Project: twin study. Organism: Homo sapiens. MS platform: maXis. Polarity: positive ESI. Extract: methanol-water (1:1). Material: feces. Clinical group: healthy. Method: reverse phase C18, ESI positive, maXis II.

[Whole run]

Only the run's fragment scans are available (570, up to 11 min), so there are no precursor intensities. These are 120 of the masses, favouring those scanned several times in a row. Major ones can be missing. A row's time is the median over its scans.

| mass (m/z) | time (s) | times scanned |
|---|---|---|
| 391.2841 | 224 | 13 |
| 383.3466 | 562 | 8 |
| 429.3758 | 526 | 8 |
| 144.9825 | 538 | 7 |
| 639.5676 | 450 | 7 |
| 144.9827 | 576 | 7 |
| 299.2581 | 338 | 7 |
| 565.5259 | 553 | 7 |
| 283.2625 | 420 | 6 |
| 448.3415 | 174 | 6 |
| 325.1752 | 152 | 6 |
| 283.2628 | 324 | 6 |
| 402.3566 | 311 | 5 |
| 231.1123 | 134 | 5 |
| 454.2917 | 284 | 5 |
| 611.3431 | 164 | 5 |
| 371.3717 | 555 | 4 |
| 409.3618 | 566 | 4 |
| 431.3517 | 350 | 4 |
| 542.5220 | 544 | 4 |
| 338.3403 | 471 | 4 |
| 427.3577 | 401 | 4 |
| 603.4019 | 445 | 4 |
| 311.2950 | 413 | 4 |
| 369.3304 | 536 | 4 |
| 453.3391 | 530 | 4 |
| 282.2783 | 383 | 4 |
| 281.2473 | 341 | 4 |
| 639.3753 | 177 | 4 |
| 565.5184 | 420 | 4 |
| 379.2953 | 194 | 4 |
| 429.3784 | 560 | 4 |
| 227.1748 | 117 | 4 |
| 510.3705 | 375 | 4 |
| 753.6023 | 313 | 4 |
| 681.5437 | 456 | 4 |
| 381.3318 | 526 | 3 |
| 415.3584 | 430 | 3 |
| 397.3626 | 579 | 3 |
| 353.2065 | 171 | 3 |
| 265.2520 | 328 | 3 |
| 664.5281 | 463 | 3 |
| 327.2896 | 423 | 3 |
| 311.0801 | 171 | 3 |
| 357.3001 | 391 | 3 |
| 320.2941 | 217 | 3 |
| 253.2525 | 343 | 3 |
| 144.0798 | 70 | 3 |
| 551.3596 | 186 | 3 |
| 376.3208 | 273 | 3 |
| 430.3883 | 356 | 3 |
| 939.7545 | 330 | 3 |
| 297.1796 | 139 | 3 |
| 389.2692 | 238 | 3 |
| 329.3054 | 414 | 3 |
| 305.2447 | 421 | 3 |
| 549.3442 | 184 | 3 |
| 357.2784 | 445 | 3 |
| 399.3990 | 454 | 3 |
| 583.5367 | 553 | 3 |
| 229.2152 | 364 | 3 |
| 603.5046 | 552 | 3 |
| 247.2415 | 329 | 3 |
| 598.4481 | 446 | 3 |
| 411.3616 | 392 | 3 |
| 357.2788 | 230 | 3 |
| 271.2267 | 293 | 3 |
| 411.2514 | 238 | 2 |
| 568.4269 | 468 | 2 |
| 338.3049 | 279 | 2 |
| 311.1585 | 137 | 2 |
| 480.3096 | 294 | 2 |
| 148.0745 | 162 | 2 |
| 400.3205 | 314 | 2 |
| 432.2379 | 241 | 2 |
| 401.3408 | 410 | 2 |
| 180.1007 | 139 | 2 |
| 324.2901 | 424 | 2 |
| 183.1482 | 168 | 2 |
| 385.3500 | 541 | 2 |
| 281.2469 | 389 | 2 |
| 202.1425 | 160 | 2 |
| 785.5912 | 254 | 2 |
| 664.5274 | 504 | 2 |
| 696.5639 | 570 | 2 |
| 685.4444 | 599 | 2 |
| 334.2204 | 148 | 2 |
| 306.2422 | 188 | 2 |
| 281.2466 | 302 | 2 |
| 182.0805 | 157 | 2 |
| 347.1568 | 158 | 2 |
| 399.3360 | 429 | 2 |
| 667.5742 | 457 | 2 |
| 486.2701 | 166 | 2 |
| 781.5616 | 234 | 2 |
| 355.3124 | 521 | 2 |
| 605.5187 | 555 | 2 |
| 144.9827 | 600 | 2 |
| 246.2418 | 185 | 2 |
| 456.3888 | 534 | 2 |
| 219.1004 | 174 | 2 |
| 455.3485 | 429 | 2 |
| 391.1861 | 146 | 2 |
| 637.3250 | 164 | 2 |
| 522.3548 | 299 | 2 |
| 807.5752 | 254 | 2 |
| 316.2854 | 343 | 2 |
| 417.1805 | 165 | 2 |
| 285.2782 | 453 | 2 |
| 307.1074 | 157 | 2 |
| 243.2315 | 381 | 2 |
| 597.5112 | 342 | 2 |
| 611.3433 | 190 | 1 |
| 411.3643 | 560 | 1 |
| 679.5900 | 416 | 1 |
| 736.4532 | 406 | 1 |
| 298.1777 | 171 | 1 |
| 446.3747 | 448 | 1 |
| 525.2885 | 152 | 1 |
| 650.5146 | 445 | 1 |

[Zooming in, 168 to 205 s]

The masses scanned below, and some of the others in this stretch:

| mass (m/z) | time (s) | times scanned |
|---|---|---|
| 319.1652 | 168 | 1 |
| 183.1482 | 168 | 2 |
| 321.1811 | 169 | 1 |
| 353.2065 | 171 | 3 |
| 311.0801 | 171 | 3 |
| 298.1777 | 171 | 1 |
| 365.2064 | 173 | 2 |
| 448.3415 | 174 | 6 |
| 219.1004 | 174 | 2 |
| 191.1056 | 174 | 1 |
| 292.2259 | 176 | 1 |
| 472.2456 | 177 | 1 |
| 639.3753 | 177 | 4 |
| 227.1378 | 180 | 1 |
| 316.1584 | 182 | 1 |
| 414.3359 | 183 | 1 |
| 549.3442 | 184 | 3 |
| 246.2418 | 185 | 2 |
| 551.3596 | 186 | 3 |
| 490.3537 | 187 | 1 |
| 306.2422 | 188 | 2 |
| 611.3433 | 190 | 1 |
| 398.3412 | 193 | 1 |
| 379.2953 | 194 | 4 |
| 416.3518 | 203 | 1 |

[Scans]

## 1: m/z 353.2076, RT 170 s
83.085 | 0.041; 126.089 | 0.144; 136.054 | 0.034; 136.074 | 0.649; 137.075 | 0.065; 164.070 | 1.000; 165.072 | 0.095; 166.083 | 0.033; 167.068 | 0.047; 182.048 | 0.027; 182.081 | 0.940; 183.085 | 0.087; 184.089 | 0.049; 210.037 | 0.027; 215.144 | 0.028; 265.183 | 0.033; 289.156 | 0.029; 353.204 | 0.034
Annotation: Tentative composition C18H29N2O5+. Estimated probability 0.71.
Assigned peaks: 353.204: C18H29N2O5+ precursor; 182.081: C9H12NO3+; 164.070: C9H10NO2+; 136.074: C8H10NO+; 83.085: C6H11+

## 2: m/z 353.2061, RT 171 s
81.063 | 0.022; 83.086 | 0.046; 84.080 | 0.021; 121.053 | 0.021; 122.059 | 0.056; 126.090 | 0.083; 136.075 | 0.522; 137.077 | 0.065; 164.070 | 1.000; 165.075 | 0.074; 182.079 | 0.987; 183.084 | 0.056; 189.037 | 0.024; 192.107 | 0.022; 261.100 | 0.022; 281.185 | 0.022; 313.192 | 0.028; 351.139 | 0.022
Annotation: Tentative composition C18H29N2O5+. Estimated probability 0.71.
Assigned peaks: 164.070: C9H10NO2+; 136.075: C8H10NO+; 126.090: C7H12NO+; 122.059: C7H8NO+

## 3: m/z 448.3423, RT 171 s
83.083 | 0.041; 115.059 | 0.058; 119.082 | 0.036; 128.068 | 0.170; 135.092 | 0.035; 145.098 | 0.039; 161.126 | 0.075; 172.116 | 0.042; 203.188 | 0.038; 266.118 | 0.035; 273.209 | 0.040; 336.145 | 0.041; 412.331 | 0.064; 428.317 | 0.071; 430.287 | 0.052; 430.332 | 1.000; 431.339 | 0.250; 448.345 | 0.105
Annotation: Tentative composition C27H46NO4+. Estimated probability 0.83.
Assigned peaks: 448.345: C27H46NO4+ precursor; 431.339: C27H45NO3+•; 430.332: C27H44NO3+ (loss of H2O)

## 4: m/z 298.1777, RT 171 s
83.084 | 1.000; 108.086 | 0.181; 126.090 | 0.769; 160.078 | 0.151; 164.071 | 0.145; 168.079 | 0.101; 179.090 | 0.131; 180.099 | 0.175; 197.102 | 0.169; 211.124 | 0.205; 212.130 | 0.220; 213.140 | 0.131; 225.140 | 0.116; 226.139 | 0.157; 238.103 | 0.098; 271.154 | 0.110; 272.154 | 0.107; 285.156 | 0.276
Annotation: Tentative composition C19H24NO2+. This scan alone may not settle the call. Much of the strong signal is not assigned to this ion.

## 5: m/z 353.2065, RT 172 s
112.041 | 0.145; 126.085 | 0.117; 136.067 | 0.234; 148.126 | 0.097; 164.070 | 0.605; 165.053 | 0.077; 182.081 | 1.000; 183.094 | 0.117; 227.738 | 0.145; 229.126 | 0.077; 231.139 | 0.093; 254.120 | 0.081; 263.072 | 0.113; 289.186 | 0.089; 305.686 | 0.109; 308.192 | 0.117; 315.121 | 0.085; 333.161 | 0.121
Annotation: Tentative composition C18H29N2O5+. Estimated probability 0.53.
Assigned peaks: 182.081: C9H12NO3+; 165.053: C9H9O3+; 164.070: C9H10NO2+

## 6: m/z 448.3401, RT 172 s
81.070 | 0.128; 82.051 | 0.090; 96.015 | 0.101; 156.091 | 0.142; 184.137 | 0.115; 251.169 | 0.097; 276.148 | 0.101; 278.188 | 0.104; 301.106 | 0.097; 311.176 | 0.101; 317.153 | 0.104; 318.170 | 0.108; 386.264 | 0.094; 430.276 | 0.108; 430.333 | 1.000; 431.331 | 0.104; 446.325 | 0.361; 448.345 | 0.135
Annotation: Tentative composition C27H46NO4+.

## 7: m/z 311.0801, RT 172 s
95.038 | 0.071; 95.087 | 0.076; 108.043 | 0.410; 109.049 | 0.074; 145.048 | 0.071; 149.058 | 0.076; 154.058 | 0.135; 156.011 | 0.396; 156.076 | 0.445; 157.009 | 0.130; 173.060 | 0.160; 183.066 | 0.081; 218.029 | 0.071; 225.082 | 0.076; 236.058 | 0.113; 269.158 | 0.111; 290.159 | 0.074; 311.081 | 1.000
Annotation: Likely Sulfadimethoxine, COc1cc(NS(=O)(=O)c2ccc(N)cc2)nc(OC)n1 (C12H14N4O4S, [M+H]+). Estimated probability 0.78.
Structure candidates for C12H14N4O4S [M+H]+, most likely first: 0.78 Sulfadimethoxine, COc1cc(NS(=O)(=O)c2ccc(N)cc2)nc(OC)n1; 0.16 Sulfadoxine, COc1ncnc(NS(=O)(=O)c2ccc(N)cc2)c1OC; 0.03 sulphamoprine, COc1cc(OC)nc(NS(=O)(=O)c2ccc(N)cc2)n1; 0.03 other
Assigned peaks: 311.081: C12H15N4O4S+ precursor; 225.082: C11H15NO2S+•; 183.066: C10H7N4+; 156.076: C6H10N3O2+ (piece *Nc1cc(OC)nc(OC)n1); 156.011: C6H6NO2S+ (piece *S(=O)(=O)c1ccc(N)cc1); 149.058: C9H9O2+; 109.049: C3H9O4+; 108.043: C4H4N4+•

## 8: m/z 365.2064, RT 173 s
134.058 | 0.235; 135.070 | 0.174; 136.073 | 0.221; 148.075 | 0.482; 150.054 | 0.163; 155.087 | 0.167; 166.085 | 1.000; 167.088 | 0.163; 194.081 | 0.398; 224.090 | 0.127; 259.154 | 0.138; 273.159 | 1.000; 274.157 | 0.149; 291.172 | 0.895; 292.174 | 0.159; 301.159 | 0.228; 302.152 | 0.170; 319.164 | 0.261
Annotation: Tentative composition C19H29N2O5+. This scan alone may not settle the call. Estimated probability 0.74.
Assigned peaks: 319.164: C17H23N2O4+ (loss of C2H6O); 273.159: C16H21N2O2+ (loss of C3H8O3); 259.154: C13H23O5+; 224.090: C11H14NO4+; 194.081: C10H12NO3+; 166.085: C9H12NO2+; 150.054: C8H8NO2+; 148.075: C9H10NO+

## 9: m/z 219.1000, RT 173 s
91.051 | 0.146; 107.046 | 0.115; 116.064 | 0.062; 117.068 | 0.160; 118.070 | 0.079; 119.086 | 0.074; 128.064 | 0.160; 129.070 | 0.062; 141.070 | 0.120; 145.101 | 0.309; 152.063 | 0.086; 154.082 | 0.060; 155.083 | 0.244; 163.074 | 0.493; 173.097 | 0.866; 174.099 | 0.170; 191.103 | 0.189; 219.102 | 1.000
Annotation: The ion is C13H15O3+. This scan alone may not settle the call.

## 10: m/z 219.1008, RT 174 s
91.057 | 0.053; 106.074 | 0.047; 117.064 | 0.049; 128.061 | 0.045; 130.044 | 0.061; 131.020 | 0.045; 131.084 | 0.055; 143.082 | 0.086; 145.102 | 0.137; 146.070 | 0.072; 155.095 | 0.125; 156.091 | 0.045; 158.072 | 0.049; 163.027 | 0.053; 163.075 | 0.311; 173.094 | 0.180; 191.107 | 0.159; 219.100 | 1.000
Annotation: Ion C13H15O3+, likely [M+H]+ of C13H14O3; structure open.

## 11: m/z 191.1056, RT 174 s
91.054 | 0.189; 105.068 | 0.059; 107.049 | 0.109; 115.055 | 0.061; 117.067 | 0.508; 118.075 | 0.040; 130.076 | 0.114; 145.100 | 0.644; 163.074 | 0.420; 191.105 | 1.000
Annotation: Ion C12H15O2+, likely [M+H]+ of C12H14O2; structure open. Estimated probability 0.80.
Assigned peaks: 191.105: C12H15O2+ precursor; 163.074: C10H11O2+ (loss of C2H4); 145.100: C11H13+ (loss of CH2O2); 130.076: C10H10+•; 107.049: C7H7O+ (loss of C5H8O); 91.054: C7H7+

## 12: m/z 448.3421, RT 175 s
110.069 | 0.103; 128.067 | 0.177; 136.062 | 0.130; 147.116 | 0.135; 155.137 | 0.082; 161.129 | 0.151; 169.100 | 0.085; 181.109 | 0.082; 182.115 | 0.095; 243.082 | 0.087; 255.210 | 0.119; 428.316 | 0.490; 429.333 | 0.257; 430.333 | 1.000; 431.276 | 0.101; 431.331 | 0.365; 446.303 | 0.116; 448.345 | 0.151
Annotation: The ion is C27H46NO4+.

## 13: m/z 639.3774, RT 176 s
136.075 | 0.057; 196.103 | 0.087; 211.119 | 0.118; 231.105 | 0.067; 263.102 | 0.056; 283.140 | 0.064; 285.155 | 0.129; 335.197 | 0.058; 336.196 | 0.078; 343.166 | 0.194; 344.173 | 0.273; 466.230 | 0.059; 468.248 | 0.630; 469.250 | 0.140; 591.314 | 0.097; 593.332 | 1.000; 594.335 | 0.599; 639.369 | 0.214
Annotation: Ion C35H51N4O7+, likely [M+H]+ of C35H50N4O7; structure open. Estimated probability 0.73.
Assigned peaks: 639.369: C35H51N4O7+ precursor; 594.335: C33H46N4O6+•; 593.332: C33H45N4O6+ (loss of C2H6O); 591.314: C33H43N4O6+; 468.248: C26H34N3O5+; 466.230: C26H32N3O5+; 344.173: C22H22N3O+; 336.196: C22H26NO2+; 335.197: C18H27N2O4+; 285.155: C12H21N4O4+; 263.102: C13H15N2O4+; 211.119: C9H15N4O2+; 136.075: C8H10NO+

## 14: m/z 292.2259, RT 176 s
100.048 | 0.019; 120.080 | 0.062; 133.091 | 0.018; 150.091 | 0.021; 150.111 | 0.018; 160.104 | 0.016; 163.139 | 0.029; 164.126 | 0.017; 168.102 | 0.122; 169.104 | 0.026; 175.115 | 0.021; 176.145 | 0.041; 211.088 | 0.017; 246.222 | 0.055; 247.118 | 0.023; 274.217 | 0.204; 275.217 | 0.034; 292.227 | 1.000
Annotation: Ion C18H30NO2+, likely [M+H]+ of C18H29NO2; structure open. Estimated probability 0.77.
Assigned peaks: 292.227: C18H30NO2+ precursor; 274.217: C18H28NO+ (loss of H2O); 246.222: C17H28N+ (loss of CH2O2); 168.102: C9H14NO2+; 150.091: C9H12NO+; 120.080: C8H10N+

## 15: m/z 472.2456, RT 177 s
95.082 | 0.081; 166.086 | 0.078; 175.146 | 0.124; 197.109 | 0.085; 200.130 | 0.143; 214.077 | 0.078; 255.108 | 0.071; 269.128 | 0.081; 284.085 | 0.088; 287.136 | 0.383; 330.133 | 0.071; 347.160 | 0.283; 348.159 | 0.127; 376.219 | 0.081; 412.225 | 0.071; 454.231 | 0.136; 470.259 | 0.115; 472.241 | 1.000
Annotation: Losses from the precursor: C2H4O2 to 412.225. Formula: undetermined. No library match.

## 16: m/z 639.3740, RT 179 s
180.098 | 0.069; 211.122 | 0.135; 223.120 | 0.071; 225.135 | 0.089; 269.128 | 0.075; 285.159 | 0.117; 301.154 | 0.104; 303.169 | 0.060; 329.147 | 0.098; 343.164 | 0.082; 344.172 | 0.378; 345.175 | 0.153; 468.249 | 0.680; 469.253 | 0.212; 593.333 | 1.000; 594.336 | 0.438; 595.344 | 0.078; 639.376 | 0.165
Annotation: Ion C35H51N4O7+, likely [M+H]+ of C35H50N4O7; structure open. Estimated probability 0.89.
Assigned peaks: 639.376: C35H51N4O7+ precursor; 595.344: C33H47N4O6+ (loss of C2H4O); 593.333: C33H45N4O6+ (loss of C2H6O); 468.249: C26H34N3O5+; 343.164: C19H23N2O4+; 329.147: C18H21N2O4+; 303.169: C17H23N2O3+; 301.154: C17H21N2O3+; 285.159: C17H21N2O2+; 269.128: C16H17N2O2+; 211.122: C14H15N2+; 180.098: C5H14N3O4+

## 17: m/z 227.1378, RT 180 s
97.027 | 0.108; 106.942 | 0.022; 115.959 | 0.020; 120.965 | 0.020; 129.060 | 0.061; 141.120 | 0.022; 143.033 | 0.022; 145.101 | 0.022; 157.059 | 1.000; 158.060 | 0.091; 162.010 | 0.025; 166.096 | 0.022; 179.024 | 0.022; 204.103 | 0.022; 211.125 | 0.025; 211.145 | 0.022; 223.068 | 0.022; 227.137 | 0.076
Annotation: Tentatively pentobarbital, CCCC(C)C1(CC)C(=O)NC(=O)NC1=O (C11H18N2O3, [M+H]+). This scan alone may not settle the call. Estimated probability 0.69.
Structure candidates for C11H18N2O3 [M+H]+, most likely first: 0.69 pentobarbital, CCCC(C)C1(CC)C(=O)NC(=O)NC1=O; 0.31 other
Assigned peaks: 227.137: C11H19N2O3+ precursor; 157.059: C6H9N2O3+ (loss of C5H10)

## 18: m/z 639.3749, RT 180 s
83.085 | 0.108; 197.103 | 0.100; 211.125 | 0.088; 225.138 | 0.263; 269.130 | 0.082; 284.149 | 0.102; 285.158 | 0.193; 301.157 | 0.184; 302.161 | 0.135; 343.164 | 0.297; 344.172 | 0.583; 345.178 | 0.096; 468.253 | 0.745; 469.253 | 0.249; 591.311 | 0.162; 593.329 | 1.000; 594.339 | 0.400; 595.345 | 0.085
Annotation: Ion C35H51N4O7+, likely [M+H]+ of C35H50N4O7; structure open. Estimated probability 0.85. Likely class: Tetrapyrroles and derivatives.
Assigned peaks: 593.329: C33H45N4O6+ (loss of C2H6O); 469.253: C26H35N3O5+•; 343.164: C19H23N2O4+; 302.161: C17H22N2O3+•; 301.157: C22H21O+; 285.158: C17H21N2O2+; 284.149: C14H22NO5+; 225.138: C15H17N2+; 197.103: C8H13N4O2+; 83.085: C6H11+

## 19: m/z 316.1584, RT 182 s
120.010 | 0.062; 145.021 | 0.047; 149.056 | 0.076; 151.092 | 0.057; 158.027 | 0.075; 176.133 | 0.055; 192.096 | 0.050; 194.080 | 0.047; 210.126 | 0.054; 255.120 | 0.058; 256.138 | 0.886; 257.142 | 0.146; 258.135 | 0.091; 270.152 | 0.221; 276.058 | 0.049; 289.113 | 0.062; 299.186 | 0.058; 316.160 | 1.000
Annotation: Losses from the precursor: CH2O2 to 270.152, C2H4O2 to 256.138. Formula: undetermined. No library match.

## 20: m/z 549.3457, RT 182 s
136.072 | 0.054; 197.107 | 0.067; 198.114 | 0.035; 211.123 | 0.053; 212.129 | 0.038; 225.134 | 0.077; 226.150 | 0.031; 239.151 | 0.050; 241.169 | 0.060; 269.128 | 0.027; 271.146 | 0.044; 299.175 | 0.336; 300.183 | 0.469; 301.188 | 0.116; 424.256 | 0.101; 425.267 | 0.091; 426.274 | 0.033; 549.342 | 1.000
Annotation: Ion C32H45N4O4+, likely [M+H]+ of C32H44N4O4; structure open. This scan alone may not settle the call. Estimated probability 0.80.
Assigned peaks: 549.342: C32H45N4O4+ precursor; 426.274: C25H36N3O3+; 425.267: C27H37O4+; 424.256: C25H34N3O3+; 300.183: C18H24N2O2+•; 299.175: C18H23N2O2+; 271.146: C21H19+; 269.128: C16H17N2O2+; 241.169: C16H21N2+; 225.134: C10H17N4O2+; 212.129: C11H18NO3+; 211.123: C14H15N2+; 197.107: C13H13N2+

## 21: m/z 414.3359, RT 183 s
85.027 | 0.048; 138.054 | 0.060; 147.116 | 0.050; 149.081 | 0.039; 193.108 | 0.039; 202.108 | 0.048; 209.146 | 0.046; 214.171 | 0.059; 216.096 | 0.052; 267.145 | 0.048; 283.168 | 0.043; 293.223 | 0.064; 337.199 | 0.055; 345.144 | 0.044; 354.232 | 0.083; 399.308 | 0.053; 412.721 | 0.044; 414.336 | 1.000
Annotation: Tentative composition C27H44NO2+. This scan alone may not settle the call.

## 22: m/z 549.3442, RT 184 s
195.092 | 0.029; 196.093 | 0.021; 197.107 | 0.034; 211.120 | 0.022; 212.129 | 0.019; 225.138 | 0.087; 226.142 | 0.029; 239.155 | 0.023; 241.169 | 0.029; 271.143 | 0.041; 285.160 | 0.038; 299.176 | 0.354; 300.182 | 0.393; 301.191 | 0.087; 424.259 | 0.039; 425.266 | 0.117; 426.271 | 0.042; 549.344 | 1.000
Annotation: Ion C32H45N4O4+, likely [M+H]+ of C32H44N4O4; structure open. Estimated probability 0.86. Likely class: Tetrapyrroles and derivatives. This scan alone may not settle the call.
Assigned peaks: 549.344: C32H45N4O4+ precursor; 425.266: C27H37O4+; 424.259: C25H34N3O3+; 301.191: C18H25N2O2+; 300.182: C18H24N2O2+•; 299.176: C18H23N2O2+; 285.160: C17H21N2O2+; 271.143: C16H19N2O2+; 241.169: C16H21N2+; 225.138: C15H17N2+; 197.107: C13H13N2+

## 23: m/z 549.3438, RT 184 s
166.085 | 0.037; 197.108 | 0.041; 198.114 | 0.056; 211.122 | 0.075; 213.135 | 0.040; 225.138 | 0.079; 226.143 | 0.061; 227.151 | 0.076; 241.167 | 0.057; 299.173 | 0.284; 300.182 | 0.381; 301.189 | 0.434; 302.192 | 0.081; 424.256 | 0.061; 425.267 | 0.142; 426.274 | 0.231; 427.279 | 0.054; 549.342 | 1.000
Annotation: Ion C32H45N4O4+, likely [M+H]+ of C32H44N4O4; structure open. This scan alone may not settle the call. Estimated probability 0.87.
Assigned peaks: 549.342: C32H45N4O4+ precursor; 426.274: C25H36N3O3+; 425.267: C27H37O4+; 424.256: C25H34N3O3+; 301.189: C18H25N2O2+; 300.182: C18H24N2O2+•; 299.173: C18H23N2O2+; 226.143: C12H20NO3+; 225.138: C15H17N2+; 211.122: C14H15N2+; 198.114: C13H14N2+•

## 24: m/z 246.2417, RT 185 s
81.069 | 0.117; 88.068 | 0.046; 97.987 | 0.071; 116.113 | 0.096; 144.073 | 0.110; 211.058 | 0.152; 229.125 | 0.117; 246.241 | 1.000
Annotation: Tentative composition C14H32NO2+. This scan alone may not settle the call.

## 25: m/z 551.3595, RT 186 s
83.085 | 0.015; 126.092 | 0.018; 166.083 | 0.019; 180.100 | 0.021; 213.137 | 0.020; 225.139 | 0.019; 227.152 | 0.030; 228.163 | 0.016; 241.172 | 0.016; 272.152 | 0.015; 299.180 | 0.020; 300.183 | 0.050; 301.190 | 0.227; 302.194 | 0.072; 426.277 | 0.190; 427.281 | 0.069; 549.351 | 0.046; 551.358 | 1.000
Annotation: Tentative composition C32H47N4O4+. Estimated probability 0.50.
Assigned peaks: 426.277: C30H36NO+; 301.190: C18H25N2O2+; 300.183: C18H24N2O2+•; 299.180: C23H23+; 227.152: C15H19N2+; 225.139: C15H17N2+; 213.137: C14H17N2+; 126.092: C7H12NO+; 83.085: C6H11+

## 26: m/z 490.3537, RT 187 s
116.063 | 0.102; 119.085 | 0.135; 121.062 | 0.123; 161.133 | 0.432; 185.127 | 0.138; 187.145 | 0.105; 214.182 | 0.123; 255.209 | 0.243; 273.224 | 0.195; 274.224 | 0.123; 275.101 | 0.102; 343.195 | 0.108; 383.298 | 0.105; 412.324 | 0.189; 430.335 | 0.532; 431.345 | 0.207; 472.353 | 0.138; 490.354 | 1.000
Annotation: The ion is C29H48NO5+. This scan alone may not settle the call.

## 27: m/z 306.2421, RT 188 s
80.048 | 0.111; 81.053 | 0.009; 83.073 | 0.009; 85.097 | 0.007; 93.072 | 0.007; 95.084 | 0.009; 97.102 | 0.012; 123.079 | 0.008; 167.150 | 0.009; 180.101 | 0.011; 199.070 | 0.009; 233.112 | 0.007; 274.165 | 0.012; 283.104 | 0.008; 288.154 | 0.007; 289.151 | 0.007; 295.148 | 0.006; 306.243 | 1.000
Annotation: The ion is C19H32NO2+.

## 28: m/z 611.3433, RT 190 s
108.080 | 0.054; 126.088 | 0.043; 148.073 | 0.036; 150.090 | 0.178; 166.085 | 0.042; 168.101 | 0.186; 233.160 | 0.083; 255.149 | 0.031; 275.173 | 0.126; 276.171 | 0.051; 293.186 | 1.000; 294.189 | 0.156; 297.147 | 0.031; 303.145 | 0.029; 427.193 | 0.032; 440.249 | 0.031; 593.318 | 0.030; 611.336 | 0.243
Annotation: Ion C33H47N4O7+, likely [M+H]+ of C33H46N4O7; structure open. This scan alone may not settle the call. Estimated probability 0.79.
Assigned peaks: 611.336: C33H47N4O7+ precursor; 293.186: C16H25N2O3+; 275.173: C16H23N2O2+; 233.160: C9H21N4O3+; 168.101: C9H14NO2+; 166.085: C9H12NO2+; 150.090: C9H12NO+; 108.080: C7H10N+

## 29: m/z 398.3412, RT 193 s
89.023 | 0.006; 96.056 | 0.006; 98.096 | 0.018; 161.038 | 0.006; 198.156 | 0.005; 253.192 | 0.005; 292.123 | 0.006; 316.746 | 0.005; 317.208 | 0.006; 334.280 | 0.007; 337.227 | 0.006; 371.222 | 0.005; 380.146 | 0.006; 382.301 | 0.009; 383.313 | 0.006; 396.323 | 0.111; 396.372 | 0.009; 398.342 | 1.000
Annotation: Tentative composition C27H44NO+.

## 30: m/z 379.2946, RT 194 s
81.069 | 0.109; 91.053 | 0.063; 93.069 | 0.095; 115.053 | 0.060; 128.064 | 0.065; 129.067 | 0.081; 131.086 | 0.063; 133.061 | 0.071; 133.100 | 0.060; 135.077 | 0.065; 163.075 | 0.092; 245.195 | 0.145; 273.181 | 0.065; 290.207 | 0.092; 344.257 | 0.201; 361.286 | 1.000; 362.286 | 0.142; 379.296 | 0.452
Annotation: Tentative composition C22H39N2O3+. This scan alone may not settle the call. Estimated probability 0.79.
Assigned peaks: 379.296: C22H39N2O3+ precursor; 361.286: C22H37N2O2+ (loss of H2O); 344.257: C22H34NO2+ (loss of H2O + NH3); 163.075: C10H11O2+; 135.077: C4H11N2O3+; 133.100: C10H13+; 133.061: C4H9N2O3+; 131.086: C10H11+; 93.069: C7H9+; 81.069: C6H9+

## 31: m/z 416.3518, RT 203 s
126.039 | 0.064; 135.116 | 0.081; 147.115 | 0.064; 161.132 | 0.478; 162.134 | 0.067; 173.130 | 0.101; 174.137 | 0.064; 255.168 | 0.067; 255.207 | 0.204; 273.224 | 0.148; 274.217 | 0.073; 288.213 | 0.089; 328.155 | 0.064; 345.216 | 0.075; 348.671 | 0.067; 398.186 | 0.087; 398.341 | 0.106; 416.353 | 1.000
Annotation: Tentatively Tomatidine, CC1CCC2(NC1)OC1CC3C4CCC5CC(O)CCC5(C)C4CCC3(C)C1C2C (C27H45NO2, [M+H]+).

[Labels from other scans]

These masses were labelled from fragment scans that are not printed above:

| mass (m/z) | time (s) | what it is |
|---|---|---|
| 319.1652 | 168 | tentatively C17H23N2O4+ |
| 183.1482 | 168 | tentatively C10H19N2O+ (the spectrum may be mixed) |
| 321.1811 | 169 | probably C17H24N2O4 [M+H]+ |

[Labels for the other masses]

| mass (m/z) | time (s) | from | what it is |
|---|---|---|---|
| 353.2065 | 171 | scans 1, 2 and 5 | tentatively C18H29N2O5+ |
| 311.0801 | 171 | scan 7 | likely Sulfadimethoxine, C12H14N4O4S [M+H]+, often an added standard |
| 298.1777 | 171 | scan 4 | tentatively C19H24NO2+ (the spectrum may be mixed) |
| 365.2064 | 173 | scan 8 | tentatively C19H29N2O5+ |
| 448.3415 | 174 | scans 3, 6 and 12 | tentatively C27H46NO4+ |
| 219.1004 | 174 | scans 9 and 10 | probably C13H14O3 [M+H]+ |
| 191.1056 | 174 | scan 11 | probably C12H14O2 [M+H]+ |
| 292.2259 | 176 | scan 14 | probably C18H29NO2 [M+H]+ |
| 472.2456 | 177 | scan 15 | unassigned |
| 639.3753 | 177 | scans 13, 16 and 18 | probably C35H50N4O7 [M+H]+ |
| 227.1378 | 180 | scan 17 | tentatively pentobarbital, C11H18N2O3 [M+H]+ |
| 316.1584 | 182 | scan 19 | unassigned |
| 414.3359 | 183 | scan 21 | tentatively C27H44NO2+ |
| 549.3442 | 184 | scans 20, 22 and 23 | probably C32H44N4O4 [M+H]+ |
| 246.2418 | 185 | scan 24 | tentatively C14H32NO2+ |
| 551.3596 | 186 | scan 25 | tentatively C32H47N4O4+ |
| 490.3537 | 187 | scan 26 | probably C29H48NO5+ |
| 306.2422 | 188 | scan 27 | probably C19H32NO2+ |
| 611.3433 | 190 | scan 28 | probably C33H46N4O7 [M+H]+ |
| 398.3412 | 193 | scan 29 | tentatively C27H44NO+ |
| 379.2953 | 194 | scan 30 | tentatively C22H39N2O3+ |
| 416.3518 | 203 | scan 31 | tentatively Tomatidine, C27H45NO2 [M+H]+ |